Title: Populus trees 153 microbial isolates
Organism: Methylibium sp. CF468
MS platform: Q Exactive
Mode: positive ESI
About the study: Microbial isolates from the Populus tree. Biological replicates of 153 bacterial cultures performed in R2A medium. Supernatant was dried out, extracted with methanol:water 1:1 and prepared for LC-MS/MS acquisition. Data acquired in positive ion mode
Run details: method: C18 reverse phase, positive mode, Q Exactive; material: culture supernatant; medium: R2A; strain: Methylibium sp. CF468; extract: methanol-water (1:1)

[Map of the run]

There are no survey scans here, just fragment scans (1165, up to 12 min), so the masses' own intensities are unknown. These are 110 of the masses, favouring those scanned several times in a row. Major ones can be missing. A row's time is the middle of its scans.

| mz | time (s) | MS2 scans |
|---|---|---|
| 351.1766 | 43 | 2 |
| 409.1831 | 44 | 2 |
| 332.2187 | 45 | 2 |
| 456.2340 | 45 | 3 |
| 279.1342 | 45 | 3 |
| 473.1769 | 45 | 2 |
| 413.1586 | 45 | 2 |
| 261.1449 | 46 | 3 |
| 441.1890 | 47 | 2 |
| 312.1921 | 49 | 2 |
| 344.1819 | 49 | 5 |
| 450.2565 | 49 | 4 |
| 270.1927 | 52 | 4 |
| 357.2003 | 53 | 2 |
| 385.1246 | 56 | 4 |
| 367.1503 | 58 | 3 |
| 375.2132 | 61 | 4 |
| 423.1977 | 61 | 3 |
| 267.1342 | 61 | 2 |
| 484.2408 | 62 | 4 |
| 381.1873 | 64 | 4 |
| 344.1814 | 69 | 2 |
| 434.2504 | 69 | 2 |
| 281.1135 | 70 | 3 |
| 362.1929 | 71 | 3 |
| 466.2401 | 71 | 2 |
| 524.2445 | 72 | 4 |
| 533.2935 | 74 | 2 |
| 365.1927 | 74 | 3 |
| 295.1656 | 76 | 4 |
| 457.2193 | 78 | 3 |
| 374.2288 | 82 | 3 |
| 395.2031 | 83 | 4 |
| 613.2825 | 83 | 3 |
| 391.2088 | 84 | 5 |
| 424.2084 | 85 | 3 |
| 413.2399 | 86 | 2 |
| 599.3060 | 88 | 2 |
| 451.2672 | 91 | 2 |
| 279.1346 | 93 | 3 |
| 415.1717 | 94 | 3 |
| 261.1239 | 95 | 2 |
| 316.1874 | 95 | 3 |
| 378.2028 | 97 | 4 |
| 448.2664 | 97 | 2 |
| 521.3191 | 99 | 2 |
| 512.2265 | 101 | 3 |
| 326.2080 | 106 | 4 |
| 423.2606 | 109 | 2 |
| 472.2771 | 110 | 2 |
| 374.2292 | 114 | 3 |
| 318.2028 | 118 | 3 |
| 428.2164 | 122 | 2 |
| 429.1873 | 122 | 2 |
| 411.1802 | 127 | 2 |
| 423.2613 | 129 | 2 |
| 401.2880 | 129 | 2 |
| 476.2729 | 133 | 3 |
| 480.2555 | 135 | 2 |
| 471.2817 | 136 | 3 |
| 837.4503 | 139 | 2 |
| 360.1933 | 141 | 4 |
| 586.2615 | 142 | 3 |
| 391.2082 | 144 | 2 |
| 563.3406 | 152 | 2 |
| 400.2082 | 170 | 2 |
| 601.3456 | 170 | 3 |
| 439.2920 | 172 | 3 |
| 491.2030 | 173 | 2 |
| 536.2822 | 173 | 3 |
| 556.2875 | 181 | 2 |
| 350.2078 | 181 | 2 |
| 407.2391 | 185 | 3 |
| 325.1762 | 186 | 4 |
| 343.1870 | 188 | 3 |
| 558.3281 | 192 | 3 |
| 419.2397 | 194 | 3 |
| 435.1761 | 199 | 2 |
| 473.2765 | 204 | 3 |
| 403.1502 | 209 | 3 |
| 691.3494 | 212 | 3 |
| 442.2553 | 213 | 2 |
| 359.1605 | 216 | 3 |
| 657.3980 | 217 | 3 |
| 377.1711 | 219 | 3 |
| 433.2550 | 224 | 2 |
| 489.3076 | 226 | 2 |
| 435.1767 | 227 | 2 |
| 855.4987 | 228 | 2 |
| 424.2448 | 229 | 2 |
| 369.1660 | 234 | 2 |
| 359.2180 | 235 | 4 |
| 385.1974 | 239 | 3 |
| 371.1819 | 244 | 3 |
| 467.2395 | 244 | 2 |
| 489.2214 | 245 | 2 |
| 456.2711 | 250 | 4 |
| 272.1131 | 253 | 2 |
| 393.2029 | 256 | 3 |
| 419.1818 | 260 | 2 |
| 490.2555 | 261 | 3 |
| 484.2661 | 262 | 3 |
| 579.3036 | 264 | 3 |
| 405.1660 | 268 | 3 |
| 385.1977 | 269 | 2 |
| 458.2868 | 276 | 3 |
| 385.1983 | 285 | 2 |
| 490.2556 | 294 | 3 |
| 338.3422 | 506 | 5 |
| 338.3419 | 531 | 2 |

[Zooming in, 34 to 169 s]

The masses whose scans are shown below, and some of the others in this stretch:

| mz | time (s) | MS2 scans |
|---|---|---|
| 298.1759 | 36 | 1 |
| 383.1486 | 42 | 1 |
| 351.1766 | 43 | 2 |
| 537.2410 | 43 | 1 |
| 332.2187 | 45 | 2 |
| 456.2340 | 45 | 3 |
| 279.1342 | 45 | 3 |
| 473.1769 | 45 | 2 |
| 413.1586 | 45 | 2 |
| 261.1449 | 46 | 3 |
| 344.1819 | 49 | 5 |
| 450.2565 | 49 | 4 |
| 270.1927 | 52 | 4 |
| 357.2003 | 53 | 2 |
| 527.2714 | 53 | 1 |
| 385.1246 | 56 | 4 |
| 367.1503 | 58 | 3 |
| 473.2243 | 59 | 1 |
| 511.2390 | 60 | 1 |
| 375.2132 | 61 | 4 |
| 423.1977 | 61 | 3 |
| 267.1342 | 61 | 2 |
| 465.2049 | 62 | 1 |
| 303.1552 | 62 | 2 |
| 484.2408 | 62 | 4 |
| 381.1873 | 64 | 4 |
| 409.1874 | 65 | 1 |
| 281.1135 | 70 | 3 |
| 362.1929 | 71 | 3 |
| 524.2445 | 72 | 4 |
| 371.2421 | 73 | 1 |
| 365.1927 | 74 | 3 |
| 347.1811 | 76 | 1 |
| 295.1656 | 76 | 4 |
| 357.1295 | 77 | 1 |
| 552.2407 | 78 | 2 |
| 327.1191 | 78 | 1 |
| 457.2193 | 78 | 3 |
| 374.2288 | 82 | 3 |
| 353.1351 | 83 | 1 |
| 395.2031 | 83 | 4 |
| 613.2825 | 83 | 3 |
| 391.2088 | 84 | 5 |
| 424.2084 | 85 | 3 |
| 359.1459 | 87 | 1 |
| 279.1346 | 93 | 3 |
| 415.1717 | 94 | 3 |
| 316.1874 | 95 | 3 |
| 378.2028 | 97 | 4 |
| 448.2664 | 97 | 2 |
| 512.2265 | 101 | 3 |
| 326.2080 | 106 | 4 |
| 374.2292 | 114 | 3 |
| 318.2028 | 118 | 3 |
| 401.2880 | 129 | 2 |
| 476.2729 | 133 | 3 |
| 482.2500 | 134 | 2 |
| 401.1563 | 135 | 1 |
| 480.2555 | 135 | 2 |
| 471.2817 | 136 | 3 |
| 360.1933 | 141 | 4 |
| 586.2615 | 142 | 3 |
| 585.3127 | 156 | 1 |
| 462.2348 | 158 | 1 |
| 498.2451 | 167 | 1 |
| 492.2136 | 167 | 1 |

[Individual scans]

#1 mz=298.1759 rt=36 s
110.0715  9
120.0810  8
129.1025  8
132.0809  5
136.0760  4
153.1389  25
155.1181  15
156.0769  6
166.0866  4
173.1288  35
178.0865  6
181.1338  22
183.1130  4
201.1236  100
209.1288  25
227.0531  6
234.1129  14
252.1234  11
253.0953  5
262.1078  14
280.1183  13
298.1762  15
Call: C14H24N3O4+; most likely C14H23N3O4 as [M+H]+. No structure assigned. (p = 0.81).
Peaks: 110.0715 C5H8N3+; 132.0809 C9H10N+; 153.1389 C9H17N2+; 155.1181 C8H15N2O+; 156.0769 C6H10N3O2+; 173.1288 C8H17N2O2+; 178.0865 C10H12NO2+; 181.1338 C10H17N2O+; 183.1130 C9H15N2O2+; 201.1236 C9H17N2O3+ (loss of C5H7NO); 209.1288 C11H17N2O2+ (loss of C3H7NO2); 234.1129 C13H16NO3+; 252.1234 C13H18NO4+ (loss of CH6N2); 298.1762 precursor

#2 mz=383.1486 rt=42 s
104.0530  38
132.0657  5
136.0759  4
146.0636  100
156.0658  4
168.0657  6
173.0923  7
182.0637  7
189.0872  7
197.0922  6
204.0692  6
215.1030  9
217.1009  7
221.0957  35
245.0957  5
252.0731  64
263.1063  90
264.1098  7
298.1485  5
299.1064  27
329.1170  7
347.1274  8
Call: C14H27N2O8S+; most likely C14H26N2O8S as [M+H]+. No structure assigned. (p = 0.97). Class: Carboxylic acids and derivatives.
Peaks: 104.0530 C4H10NS+; 132.0657 C5H10NO3+; 146.0636 C6H12NOS+; 156.0658 C7H10NO3+; 168.0657 C8H10NO3+; 173.0923 C7H13N2O3+; 182.0637 C9H12NOS+; 189.0872 C7H13N2O4+; 197.0922 C9H13N2O3+; 204.0692 C8H14NO3S+; 215.1030 C9H15N2O4+; 217.1009 C9H17N2O2S+; 221.0957 C8H17N2O3S+; 245.0957 C10H17N2O3S+; 263.1063 C10H19N2O4S+; 299.1064 C13H19N2O4S+; 329.1170 C14H21N2O5S+ (loss of 3 H2O); 347.1274 C14H23N2O6S+ (loss of 2 H2O)

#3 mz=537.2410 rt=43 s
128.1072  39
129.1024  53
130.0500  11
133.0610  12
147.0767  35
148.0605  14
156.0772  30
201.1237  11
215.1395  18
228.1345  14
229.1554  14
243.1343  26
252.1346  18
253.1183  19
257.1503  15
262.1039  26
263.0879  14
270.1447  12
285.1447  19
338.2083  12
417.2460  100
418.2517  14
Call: By mass alone: 156.0772 C6H10N3O2+, 147.0767 C5H11N2O3+, 130.0500 C5H8NO3+, 128.1072 C7H14NO+. Candidate ion formulas, none certain: C21H37N4O12+, score 0.28. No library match.

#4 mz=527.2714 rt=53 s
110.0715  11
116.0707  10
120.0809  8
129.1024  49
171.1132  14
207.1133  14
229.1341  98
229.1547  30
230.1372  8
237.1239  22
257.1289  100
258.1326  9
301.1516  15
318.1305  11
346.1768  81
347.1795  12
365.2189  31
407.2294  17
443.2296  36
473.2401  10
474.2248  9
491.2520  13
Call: Losses from the precursor: 2 H2O to 491.2520, 3 H2O to 473.2401, C6H10O5 to 365.2189. By mass alone: 171.1132 C8H15N2O2+, 116.0707 C5H10NO2+, 110.0715 C5H8N3+. Candidate ion formulas, none certain: C24H39N4O9+, score 0.28. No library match.

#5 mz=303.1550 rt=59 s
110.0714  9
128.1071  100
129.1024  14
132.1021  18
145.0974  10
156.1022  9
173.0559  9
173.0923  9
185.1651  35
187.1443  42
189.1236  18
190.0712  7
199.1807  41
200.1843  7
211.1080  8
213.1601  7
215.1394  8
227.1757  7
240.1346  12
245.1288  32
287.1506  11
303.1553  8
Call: C13H23N2O6+; most likely C13H22N2O6 as [M+H]+. No structure assigned. (p = 0.99).
Peaks: 128.1071 C7H14NO+; 132.1021 C6H14NO2+; 145.0974 C6H13N2O2+; 156.1022 C8H14NO2+; 173.0559 C6H9N2O4+; 173.0923 C7H13N2O3+; 185.1651 C10H21N2O+; 187.1443 C9H19N2O2+; 189.1236 C8H17N2O3+; 190.0712 C7H12NO5+; 211.1080 C10H15N2O3+ (loss of C3H8O3); 213.1601 C11H21N2O2+ (loss of C2H2O4); 215.1394 C10H19N2O3+ (loss of C3H4O3); 303.1553 precursor

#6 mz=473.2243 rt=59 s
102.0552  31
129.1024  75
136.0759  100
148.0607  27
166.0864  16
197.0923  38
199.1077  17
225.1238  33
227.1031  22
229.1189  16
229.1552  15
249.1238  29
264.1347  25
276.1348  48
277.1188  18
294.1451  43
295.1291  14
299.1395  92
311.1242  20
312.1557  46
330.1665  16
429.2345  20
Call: C20H33N4O9+; most likely C20H32N4O9 as [M+H]+. No structure assigned. This scan alone may not settle the call. (p = 0.88).
Peaks: 102.0552 C4H8NO2+; 148.0607 C5H10NO4+; 166.0864 C9H12NO2+; 197.0923 C9H13N2O3+; 199.1077 C9H15N2O3+; 225.1238 C11H17N2O3+; 227.1031 C10H15N2O4+; 229.1189 C10H17N2O4+; 229.1552 C11H21N2O3+; 249.1238 C13H17N2O3+; 264.1347 C13H18N3O3+; 276.1348 C14H18N3O3+; 277.1188 C14H17N2O4+; 294.1451 C14H20N3O4+; 295.1291 C14H19N2O5+; 299.1395 C17H19N2O3+; 311.1242 C14H19N2O6+; 312.1557 C14H22N3O5+; 330.1665 C14H24N3O6+; 429.2345 C19H33N4O7+ (loss of CO2)

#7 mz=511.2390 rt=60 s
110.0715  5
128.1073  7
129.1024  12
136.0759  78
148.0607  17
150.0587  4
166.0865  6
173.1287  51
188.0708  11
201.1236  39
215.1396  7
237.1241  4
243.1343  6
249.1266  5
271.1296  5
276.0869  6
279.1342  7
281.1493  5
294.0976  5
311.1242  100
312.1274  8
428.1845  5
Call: C23H35N4O9+; most likely C23H34N4O9 as [M+H]+. No structure assigned. (p = 0.97). Class: Polypeptides.
Peaks: 110.0715 C5H8N3+; 128.1073 C7H14NO+; 148.0607 C5H10NO4+; 166.0865 C9H12NO2+; 173.1287 C8H17N2O2+; 188.0708 C11H10NO2+; 201.1236 C9H17N2O3+; 215.1396 C10H19N2O3+; 237.1241 C12H17N2O3+; 243.1343 C11H19N2O4+; 271.1296 C12H19N2O5+; 276.0869 C14H14NO5+; 279.1342 C14H19N2O4+; 281.1493 C14H21N2O4+; 294.0976 C14H16NO6+; 311.1242 C14H19N2O6+

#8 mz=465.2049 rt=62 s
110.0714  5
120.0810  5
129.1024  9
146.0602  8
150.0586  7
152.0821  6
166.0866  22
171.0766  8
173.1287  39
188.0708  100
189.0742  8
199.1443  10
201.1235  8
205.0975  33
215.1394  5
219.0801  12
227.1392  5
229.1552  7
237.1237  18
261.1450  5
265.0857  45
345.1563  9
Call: By mass alone: 173.1287 C8H17N2O2+, 171.0766 C7H11N2O3+, 152.0821 C7H10N3O+, 110.0714 C5H8N3+. Candidate ion formulas, none certain: C23H33N2O6S+, score 0.11. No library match.

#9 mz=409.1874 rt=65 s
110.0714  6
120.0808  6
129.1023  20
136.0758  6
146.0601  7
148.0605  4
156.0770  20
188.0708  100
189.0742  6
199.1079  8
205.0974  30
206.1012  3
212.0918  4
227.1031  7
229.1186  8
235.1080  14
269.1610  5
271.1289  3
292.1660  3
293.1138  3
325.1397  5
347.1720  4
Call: The ion is C22H25N4O4+. (p = 0.98). Class: Carboxylic acids and derivatives.
Peaks: 110.0714 C5H8N3+; 146.0601 C9H8NO+; 156.0770 C6H10N3O2+; 188.0708 C11H10NO2+; 199.1079 C9H15N2O3+; 205.0974 C11H13N2O2+; 212.0918 C10H14NO4+; 227.1031 C10H15N2O4+; 229.1186 C10H17N2O4+; 235.1080 C12H15N2O3+
Ranked candidates for C22H24N4O4 [M+H]+: NCC(=O)NC(Cc1ccccc1)C(=O)NC(Cc1c[nH]c2ccccc12)C(=O)O (33%); NC(Cc1ccccc1)C(=O)NCC(=O)NC(Cc1c[nH]c2ccccc12)C(=O)O (9%); none of these (58%)

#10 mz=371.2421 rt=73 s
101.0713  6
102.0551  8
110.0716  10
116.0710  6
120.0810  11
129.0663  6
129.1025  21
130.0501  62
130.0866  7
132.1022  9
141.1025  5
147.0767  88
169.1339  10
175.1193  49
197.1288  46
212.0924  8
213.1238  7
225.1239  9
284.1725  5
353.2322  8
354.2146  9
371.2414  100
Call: By mass alone: 169.1339 C9H17N2O+, 147.0767 C5H11N2O3+, 141.1025 C7H13N2O+, 132.1022 C6H14NO2+, 130.0866 C6H12NO2+, 130.0501 C5H8NO3+, 129.0663 C5H9N2O2+, 116.0710 C5H10NO2+, 110.0716 C5H8N3+, 102.0551 C4H8NO2+, 101.0713 C4H9N2O+. Candidate ion formulas, none certain: C19H32N4NaO2+, score 0.31. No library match.

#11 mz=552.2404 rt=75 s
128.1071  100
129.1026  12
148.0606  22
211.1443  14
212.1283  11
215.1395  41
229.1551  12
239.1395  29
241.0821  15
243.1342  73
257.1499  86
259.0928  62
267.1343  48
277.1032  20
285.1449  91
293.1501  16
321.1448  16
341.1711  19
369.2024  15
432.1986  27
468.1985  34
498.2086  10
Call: C22H38N3O13+; most likely C22H37N3O13 as [M+H]+. No structure assigned. (p = 0.90).
Peaks: 128.1071 C7H14NO+; 148.0606 C5H10NO4+; 211.1443 C11H19N2O2+; 212.1283 C11H18NO3+; 215.1395 C10H19N2O3+; 229.1551 C11H21N2O3+; 239.1395 C12H19N2O3+; 241.0821 C10H13N2O5+; 243.1342 C11H19N2O4+; 257.1499 C12H21N2O4+; 259.0928 C10H15N2O6+; 267.1343 C13H19N2O4+; 277.1032 C10H17N2O7+; 285.1449 C13H21N2O5+; 293.1501 C15H21N2O4+; 341.1711 C16H25N2O6+; 369.2024 C18H29N2O6+; 432.1986 C18H30N3O9+; 468.1985 C21H30N3O9+; 498.2086 C22H32N3O10+ (loss of 3 H2O)

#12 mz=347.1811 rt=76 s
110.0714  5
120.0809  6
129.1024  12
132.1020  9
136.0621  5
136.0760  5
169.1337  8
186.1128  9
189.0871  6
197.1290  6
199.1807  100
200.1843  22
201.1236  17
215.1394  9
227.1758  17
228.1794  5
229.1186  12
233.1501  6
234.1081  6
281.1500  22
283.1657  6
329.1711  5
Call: C15H27N2O7+; most likely C15H26N2O7 as [M+H]+. No structure assigned. (p = 0.84).
Peaks: 132.1020 C6H14NO2+; 169.1337 C9H17N2O+; 186.1128 C9H16NO3+; 189.0871 C7H13N2O4+; 197.1290 C10H17N2O2+; 199.1807 C11H23N2O+; 201.1236 C9H17N2O3+; 215.1394 C10H19N2O3+; 227.1758 C12H23N2O2+; 229.1186 C10H17N2O4+; 233.1501 C10H21N2O4+; 281.1500 C14H21N2O4+; 283.1657 C14H23N2O4+ (loss of CH2O2 + H2O); 329.1711 C15H25N2O6+ (loss of H2O)

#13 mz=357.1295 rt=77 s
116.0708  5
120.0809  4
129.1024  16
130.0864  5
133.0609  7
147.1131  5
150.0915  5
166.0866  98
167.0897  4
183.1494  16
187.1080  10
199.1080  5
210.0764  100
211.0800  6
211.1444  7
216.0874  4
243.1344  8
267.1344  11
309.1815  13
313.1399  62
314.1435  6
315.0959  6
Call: Formula C15H20N2O8 ([M+H]+), rings plus double bonds: 7. No structure assigned.
Peaks: 116.0708 C5H10NO2+; 130.0864 C6H12NO2+; 133.0609 C4H9N2O3+; 147.1131 C6H15N2O2+; 150.0915 C9H12NO+; 166.0866 C9H12NO2+; 187.1080 C8H15N2O3+; 199.1080 C9H15N2O3+; 210.0764 C10H12NO4+; 211.1444 C11H19N2O2+; 216.0874 C9H14NO5+; 243.1344 C11H19N2O4+; 267.1344 C13H19N2O4+ (loss of C2H2O4); 313.1399 C14H21N2O6+ (loss of CO2)

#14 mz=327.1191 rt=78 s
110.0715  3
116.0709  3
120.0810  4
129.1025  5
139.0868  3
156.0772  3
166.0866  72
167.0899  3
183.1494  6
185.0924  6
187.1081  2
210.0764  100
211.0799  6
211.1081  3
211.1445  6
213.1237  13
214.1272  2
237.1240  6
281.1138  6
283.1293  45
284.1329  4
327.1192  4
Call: C14H19N2O7+; most likely C14H18N2O7 as [M+H]+. No structure assigned. (p = 0.93).
Peaks: 166.0866 C9H12NO2+; 185.0924 C8H13N2O3+; 210.0764 C10H12NO4+; 211.1445 C11H19N2O2+; 213.1237 C10H17N2O3+; 237.1240 C12H17N2O3+ (loss of C2H2O4); 281.1138 C13H17N2O5+ (loss of CH2O2); 283.1293 C13H19N2O5+ (loss of CO2); 327.1192 precursor

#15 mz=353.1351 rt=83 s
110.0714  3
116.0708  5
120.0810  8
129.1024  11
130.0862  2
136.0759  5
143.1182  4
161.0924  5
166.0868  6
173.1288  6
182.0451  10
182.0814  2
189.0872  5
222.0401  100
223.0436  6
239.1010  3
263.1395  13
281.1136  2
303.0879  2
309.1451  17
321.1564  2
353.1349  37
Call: C16H21N2O7+; most likely C16H20N2O7 as [M+H]+. No structure assigned. (p = 0.85).
Peaks: 116.0708 C5H10NO2+; 161.0924 C6H13N2O3+; 166.0868 C9H12NO2+; 173.1288 C8H17N2O2+; 182.0451 C8H8NO4+; 189.0872 C7H13N2O4+; 222.0401 C10H8NO5+; 263.1395 C14H19N2O3+ (loss of C2H2O4); 309.1451 C15H21N2O5+ (loss of CO2); 353.1349 precursor

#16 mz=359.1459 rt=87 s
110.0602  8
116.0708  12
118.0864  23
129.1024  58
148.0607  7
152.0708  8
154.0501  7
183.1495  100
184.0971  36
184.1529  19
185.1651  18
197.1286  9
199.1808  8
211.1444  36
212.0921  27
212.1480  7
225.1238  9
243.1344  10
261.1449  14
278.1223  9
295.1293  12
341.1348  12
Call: Tentative composition C15H23N2O8+. This scan alone may not settle the call. (p = 0.73).
Peaks: 110.0602 C6H8NO+; 116.0708 C5H10NO2+; 118.0864 C5H12NO2+; 148.0607 C5H10NO4+; 152.0708 C8H10NO2+; 154.0501 C7H8NO3+; 183.1495 C10H19N2O+; 184.0971 C9H14NO3+; 197.1286 C10H17N2O2+; 211.1444 C11H19N2O2+; 212.0921 C10H14NO4+; 225.1238 C11H17N2O3+; 243.1344 C11H19N2O4+; 261.1449 C11H21N2O5+ (loss of C4H2O3); 295.1293 C14H19N2O5+ (loss of CH2O2 + H2O); 341.1348 C15H21N2O7+ (loss of H2O)

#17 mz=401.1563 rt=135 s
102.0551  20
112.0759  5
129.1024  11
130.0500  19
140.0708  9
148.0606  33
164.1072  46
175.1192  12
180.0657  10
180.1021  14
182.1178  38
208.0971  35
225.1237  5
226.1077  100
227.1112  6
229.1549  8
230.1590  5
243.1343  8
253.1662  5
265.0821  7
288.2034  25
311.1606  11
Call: C17H25N2O9+; most likely C17H24N2O9 as [M+H]+. No structure assigned. (p = 0.84).
Peaks: 102.0551 C4H8NO2+; 112.0759 C6H10NO+; 130.0500 C5H8NO3+; 140.0708 C7H10NO2+; 148.0606 C5H10NO4+; 164.1072 C10H14NO+; 180.0657 C9H10NO3+; 180.1021 C10H14NO2+; 182.1178 C10H16NO2+; 208.0971 C11H14NO3+; 225.1237 C11H17N2O3+; 226.1077 C11H16NO4+; 229.1549 C11H21N2O3+; 243.1343 C11H19N2O4+; 265.0821 C12H13N2O5+; 311.1606 C15H23N2O5+ (loss of C2H2O4)

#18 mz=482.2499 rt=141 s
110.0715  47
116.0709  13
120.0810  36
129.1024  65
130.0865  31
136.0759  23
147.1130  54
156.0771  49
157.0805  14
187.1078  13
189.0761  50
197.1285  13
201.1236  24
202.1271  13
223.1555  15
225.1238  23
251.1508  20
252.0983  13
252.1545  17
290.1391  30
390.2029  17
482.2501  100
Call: By mass alone: 156.0771 C6H10N3O2+, 147.1130 C6H15N2O2+, 130.0865 C6H12NO2+, 116.0709 C5H10NO2+, 110.0715 C5H8N3+. No formula scored well. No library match.

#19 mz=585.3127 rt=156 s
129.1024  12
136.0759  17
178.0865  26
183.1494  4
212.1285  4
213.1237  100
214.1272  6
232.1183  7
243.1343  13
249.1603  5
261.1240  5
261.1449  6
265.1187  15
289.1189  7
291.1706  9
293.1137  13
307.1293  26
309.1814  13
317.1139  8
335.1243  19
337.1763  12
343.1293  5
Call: Candidate ion formulas, none certain: C27H45N4O10+, score 0.15. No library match.

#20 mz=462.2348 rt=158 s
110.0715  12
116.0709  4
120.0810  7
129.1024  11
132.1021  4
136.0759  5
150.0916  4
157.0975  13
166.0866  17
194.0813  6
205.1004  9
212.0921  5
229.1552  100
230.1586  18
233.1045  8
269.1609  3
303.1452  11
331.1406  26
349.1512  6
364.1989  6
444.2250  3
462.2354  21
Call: C22H32N5O6+; most likely C22H31N5O6 as [M+H]+. No structure assigned. (p = 0.77).
Peaks: 110.0715 C5H8N3+; 116.0709 C5H10NO2+; 157.0975 C7H13N2O2+; 166.0866 C9H12NO2+; 194.0813 C10H12NO3+; 212.0921 C10H14NO4+; 229.1552 C11H21N2O3+; 233.1045 C11H13N4O2+; 303.1452 C15H19N4O3+; 331.1406 C16H19N4O4+; 349.1512 C16H21N4O5+; 364.1989 C17H26N5O4+ (loss of C5H6O2); 462.2354 precursor

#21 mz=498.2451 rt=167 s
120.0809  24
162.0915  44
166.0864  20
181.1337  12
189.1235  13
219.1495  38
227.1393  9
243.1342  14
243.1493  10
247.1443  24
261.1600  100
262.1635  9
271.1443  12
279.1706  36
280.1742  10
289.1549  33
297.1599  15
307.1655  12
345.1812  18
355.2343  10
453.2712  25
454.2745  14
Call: C23H36N3O9+; most likely C23H35N3O9 as [M+H]+. No structure assigned. (p = 0.84).
Peaks: 162.0915 C10H12NO+; 166.0864 C9H12NO2+; 181.1337 C10H17N2O+; 189.1235 C8H17N2O3+; 219.1495 C13H19N2O+; 227.1393 C11H19N2O3+; 243.1342 C11H19N2O4+; 243.1493 C15H19N2O+; 247.1443 C14H19N2O2+; 261.1600 C15H21N2O2+; 271.1443 C16H19N2O2+; 279.1706 C15H23N2O3+; 289.1549 C16H21N2O3+; 307.1655 C16H23N2O4+; 345.1812 C19H25N2O4+

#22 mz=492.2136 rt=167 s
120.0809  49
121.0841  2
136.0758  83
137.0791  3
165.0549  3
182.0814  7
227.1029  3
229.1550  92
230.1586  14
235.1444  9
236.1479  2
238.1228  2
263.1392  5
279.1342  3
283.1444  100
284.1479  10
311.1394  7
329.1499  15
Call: Tentatively Tyr-Phe-Tyr, NC(Cc1ccc(O)cc1)C(=O)NC(Cc1ccccc1)C(=O)NC(Cc1ccc(O)cc1)C(=O)O or a related isomer (C27H29N3O6, [M+H]+). (p = 0.52). Class: Polypeptides.
Peaks: 182.0814 C9H12NO3+; 229.1550 C11H21N2O3+; 235.1444 C13H19N2O2+; 263.1392 C14H19N2O3+; 283.1444 C17H19N2O2+; 311.1394 C18H19N2O3+; 329.1499 C18H21N2O4+
Ranked candidates for C27H29N3O6 [M+H]+: Tyr-Phe-Tyr, NC(Cc1ccc(O)cc1)C(=O)NC(Cc1ccccc1)C(=O)NC(Cc1ccc(O)cc1)C(=O)O (27%); Phe-Tyr-Tyr, NC(Cc1ccccc1)C(=O)NC(Cc1ccc(O)cc1)C(=O)NC(Cc1ccc(O)cc1)C(=O)O (9%); none of these (64%)

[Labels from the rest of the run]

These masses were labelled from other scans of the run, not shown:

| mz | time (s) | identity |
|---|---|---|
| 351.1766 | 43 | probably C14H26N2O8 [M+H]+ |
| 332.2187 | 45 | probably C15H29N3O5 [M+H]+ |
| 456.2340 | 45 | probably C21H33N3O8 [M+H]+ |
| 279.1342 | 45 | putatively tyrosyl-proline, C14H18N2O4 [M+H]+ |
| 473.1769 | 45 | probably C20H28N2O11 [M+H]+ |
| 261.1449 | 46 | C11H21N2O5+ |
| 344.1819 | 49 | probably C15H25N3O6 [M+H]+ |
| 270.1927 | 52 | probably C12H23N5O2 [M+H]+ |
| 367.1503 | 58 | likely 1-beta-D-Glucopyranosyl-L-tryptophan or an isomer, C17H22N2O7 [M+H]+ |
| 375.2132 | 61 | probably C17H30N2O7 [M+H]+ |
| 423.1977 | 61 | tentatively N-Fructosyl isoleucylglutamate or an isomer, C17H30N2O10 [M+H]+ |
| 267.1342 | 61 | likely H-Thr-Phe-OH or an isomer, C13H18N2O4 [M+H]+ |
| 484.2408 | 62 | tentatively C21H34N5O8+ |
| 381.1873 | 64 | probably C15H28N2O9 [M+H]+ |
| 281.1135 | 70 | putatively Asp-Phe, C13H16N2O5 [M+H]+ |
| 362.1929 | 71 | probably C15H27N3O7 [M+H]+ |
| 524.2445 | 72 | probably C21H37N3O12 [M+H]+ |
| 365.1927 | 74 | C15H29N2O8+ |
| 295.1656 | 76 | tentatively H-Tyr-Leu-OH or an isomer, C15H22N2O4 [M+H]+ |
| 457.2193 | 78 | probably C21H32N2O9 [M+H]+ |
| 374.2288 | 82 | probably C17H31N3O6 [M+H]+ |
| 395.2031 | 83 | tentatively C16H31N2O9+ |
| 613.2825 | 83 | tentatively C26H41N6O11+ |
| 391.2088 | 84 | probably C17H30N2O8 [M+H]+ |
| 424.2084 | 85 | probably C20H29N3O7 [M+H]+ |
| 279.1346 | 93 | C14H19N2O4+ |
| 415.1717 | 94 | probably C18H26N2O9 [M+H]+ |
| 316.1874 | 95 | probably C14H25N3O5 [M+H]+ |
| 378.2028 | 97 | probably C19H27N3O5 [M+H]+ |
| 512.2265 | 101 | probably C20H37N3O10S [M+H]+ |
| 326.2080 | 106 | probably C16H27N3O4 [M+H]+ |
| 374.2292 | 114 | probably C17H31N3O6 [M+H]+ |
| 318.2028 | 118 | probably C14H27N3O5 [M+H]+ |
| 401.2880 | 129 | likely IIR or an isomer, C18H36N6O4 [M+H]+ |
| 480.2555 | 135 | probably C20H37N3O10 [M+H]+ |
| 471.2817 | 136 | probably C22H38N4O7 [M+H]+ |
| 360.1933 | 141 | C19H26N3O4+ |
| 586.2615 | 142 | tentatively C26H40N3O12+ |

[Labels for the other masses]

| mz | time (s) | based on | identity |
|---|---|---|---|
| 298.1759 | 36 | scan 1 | probably C14H23N3O4 [M+H]+ |
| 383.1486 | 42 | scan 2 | probably C14H26N2O8S [M+H]+ |
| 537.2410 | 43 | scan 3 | unknown |
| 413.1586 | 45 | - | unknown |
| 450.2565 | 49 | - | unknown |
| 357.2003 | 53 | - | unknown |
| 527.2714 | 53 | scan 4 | unknown |
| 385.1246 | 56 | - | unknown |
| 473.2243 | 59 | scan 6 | probably C20H32N4O9 [M+H]+ |
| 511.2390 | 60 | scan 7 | probably C23H34N4O9 [M+H]+ |
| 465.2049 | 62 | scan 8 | unknown |
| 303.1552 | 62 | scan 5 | probably C13H22N2O6 [M+H]+ |
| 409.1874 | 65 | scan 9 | C22H25N4O4+ |
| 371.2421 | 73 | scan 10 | unknown |
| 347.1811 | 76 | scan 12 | probably C15H26N2O7 [M+H]+ |
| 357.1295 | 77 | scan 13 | probably C15H20N2O8 [M+H]+ |
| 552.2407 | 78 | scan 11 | probably C22H37N3O13 [M+H]+ |
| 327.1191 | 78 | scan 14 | probably C14H18N2O7 [M+H]+ |
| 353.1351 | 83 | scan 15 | probably C16H20N2O7 [M+H]+ |
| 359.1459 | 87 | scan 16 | tentatively C15H23N2O8+ |
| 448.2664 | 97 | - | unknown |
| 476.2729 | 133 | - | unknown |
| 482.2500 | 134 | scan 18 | unknown |
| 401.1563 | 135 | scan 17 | probably C17H24N2O9 [M+H]+ |
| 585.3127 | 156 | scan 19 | unknown |
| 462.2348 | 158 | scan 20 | probably C22H31N5O6 [M+H]+ |
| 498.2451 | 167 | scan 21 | probably C23H35N3O9 [M+H]+ |
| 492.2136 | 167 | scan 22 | tentatively Tyr-Phe-Tyr or an isomer, C27H29N3O6 [M+H]+ |